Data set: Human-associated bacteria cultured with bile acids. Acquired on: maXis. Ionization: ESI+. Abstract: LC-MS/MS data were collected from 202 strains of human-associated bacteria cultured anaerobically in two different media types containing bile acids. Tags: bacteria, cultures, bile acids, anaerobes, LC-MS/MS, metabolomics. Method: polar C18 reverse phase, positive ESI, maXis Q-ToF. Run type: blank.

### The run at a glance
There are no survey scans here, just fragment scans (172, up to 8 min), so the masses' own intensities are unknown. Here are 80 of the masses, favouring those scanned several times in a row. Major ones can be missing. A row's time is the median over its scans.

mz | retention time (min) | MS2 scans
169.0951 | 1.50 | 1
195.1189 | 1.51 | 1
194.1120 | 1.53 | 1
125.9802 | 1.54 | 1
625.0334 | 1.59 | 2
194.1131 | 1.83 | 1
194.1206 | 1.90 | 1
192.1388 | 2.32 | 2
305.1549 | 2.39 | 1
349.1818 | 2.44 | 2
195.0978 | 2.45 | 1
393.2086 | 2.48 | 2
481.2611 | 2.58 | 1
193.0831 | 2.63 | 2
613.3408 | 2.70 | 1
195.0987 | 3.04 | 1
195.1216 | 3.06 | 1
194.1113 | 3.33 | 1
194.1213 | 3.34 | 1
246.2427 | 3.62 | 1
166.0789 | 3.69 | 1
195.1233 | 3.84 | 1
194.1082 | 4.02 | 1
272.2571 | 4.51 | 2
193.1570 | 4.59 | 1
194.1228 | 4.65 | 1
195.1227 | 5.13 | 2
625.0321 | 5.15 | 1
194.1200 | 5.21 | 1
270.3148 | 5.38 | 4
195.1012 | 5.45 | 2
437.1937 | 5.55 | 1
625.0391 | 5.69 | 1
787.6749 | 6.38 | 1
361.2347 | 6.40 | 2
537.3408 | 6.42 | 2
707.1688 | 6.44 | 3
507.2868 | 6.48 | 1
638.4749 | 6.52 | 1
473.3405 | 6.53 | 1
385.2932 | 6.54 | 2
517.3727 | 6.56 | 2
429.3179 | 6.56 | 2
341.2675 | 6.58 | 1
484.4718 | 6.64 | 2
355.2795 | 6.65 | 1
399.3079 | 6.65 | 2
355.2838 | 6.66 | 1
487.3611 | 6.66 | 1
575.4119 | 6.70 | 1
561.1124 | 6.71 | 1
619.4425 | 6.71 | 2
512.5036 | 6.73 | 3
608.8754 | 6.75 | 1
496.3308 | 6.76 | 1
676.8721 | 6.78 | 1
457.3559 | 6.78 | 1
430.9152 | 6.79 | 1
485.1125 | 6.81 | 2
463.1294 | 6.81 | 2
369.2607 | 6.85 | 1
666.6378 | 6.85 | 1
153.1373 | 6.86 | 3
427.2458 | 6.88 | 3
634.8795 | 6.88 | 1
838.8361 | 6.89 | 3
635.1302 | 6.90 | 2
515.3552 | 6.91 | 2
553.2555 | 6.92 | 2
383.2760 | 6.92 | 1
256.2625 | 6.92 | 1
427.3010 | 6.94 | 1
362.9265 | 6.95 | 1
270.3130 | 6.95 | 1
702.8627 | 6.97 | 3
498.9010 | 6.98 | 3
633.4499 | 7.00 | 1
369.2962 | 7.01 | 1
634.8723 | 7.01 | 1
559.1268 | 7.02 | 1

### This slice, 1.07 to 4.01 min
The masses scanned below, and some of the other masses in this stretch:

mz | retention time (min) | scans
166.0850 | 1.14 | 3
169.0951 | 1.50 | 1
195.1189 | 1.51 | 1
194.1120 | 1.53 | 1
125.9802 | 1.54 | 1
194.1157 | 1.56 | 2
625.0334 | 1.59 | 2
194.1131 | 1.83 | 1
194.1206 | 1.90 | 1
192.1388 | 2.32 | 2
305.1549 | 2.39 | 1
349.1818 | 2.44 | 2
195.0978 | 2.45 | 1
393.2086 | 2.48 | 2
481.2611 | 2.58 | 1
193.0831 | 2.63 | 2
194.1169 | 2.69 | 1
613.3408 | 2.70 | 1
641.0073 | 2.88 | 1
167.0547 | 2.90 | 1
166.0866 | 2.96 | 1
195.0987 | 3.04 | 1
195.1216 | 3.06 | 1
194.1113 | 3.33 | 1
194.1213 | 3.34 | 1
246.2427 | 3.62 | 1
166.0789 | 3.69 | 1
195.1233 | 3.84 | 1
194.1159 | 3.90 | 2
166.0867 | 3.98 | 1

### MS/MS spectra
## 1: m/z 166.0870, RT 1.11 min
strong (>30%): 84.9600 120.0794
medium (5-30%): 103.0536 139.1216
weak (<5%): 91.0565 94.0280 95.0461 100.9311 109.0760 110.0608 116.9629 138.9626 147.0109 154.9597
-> Best ion formula, uncertain: C9H12NO2+. A better scan would help confirm this. Much of the strong signal is not assigned to this ion.

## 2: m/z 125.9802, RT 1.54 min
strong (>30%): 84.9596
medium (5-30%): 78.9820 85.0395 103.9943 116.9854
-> Reads as inorganic or metal-containing ion.

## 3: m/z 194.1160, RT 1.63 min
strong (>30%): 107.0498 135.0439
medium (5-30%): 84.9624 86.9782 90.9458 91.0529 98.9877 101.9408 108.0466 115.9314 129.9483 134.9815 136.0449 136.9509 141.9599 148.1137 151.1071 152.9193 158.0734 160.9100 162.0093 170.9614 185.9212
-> No confident match or formula.

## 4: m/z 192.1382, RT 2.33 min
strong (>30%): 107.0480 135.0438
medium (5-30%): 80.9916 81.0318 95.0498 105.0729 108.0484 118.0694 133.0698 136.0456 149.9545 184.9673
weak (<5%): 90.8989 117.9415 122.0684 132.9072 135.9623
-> The ion is C12H18NO+. A better scan would help confirm this. Much of the strong signal is not assigned to this ion.

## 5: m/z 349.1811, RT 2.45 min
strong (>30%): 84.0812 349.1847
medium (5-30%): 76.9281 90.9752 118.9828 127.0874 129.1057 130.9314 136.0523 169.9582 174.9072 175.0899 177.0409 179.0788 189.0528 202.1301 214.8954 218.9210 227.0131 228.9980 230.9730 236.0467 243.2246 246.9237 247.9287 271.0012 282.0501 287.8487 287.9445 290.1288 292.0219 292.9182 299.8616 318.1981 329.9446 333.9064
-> Best ion formula, uncertain: C18H23F2N4O+. A better scan would help confirm this.

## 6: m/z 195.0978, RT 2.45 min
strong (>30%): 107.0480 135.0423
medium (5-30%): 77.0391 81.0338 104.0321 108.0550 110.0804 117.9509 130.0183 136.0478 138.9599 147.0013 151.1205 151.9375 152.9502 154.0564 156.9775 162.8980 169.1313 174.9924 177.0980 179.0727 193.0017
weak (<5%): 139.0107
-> Small ions: 108.0550 C5H6N3+.

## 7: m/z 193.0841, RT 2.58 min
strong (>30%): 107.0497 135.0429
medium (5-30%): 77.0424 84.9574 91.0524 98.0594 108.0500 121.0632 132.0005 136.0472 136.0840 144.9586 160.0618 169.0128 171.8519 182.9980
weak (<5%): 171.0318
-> Best ion formula, uncertain: C9H14NaO3+. A better scan would help confirm this.

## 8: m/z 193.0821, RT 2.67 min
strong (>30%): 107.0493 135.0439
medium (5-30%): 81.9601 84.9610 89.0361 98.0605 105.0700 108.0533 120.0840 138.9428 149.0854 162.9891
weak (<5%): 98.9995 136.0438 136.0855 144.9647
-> No annotation.

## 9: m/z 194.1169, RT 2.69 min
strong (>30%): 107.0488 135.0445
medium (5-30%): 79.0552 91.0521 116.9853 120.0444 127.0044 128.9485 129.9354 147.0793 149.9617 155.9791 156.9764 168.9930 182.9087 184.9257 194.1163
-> The ion is C11H16NO2+. A better scan would help confirm this.
Fragment ions:
  79.0552: C6H7+ (loss of C5H9NO2)
  107.0488: C7H7O+ (loss of C4H9NO)
  120.0444: C7H6NO+ (loss of C4H10O)
  135.0445: C8H7O2+ (loss of C3H9N)
  194.1163: precursor

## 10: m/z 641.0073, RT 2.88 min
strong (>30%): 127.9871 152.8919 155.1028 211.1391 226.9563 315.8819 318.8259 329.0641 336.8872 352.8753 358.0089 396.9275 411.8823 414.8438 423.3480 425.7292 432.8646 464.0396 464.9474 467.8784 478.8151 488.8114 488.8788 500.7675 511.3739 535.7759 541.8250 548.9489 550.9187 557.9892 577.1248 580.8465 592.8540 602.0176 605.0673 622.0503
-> Reads as inorganic or metal-containing ion.

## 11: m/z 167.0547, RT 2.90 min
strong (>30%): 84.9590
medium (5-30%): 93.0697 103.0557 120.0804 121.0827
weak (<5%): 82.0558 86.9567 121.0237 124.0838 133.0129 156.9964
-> Not annotated.

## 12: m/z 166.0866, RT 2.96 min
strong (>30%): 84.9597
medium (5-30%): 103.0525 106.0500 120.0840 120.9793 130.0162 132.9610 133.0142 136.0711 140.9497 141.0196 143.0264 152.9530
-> The ion is C9H12NO2+. A better scan would help confirm this. Much of the strong signal is not assigned to this ion.

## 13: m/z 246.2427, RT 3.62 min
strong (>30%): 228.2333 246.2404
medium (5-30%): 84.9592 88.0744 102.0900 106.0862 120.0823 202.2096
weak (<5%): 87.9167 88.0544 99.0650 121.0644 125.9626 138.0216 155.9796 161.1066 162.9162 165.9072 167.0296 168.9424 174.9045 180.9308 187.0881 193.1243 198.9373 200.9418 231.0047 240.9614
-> Small ions: 106.0862 C4H12NO2+.

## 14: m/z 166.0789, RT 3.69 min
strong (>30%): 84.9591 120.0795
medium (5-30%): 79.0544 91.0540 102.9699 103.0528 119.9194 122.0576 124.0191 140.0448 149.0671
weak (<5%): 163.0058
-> Small ions: 91.0540 C7H7+.

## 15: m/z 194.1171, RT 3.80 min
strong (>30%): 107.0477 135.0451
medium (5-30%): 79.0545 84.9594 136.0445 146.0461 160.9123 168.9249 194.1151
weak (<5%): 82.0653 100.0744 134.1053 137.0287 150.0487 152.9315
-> The ion is C11H16NO2+. A better scan would help confirm this.

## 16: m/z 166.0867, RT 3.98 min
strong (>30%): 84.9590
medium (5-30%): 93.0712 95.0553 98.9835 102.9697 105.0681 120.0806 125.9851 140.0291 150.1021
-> The ion is C9H12NO2+. Much of the strong signal is not assigned to this ion.

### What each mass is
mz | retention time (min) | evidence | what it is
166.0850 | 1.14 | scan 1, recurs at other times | tentatively C9H12NO2+ (the spectrum may be mixed) (perhaps background, or a peak's tail)
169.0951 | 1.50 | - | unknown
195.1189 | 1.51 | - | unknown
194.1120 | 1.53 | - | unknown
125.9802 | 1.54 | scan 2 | probably an inorganic or metal-containing ion
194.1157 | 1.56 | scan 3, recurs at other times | unknown (perhaps background, or a peak's tail)
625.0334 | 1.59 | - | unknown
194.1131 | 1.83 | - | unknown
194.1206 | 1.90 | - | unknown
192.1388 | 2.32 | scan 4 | probably C12H18NO+ (the spectrum may be mixed)
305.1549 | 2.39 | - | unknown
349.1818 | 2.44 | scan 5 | tentatively C18H23F2N4O+
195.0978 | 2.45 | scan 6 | unknown
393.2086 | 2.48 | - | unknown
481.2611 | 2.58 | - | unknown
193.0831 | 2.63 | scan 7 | tentatively C9H14NaO3+
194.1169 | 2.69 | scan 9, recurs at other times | probably C11H16NO2+ (perhaps background, or a peak's tail)
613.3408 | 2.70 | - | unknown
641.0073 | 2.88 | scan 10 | probably an inorganic or metal-containing ion
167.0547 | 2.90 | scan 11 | unknown
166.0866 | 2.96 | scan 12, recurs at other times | probably C9H12NO2+ (the spectrum may be mixed) (perhaps background, or a peak's tail)
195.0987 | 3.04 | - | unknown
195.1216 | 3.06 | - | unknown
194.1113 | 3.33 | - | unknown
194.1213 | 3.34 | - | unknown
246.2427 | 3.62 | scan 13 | unknown
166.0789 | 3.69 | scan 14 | unknown
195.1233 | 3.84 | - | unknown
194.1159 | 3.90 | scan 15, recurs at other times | probably C11H16NO2+ (perhaps background, or a peak's tail)
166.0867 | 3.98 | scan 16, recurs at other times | probably C9H12NO2+ (the spectrum may be mixed) (perhaps background, or a peak's tail)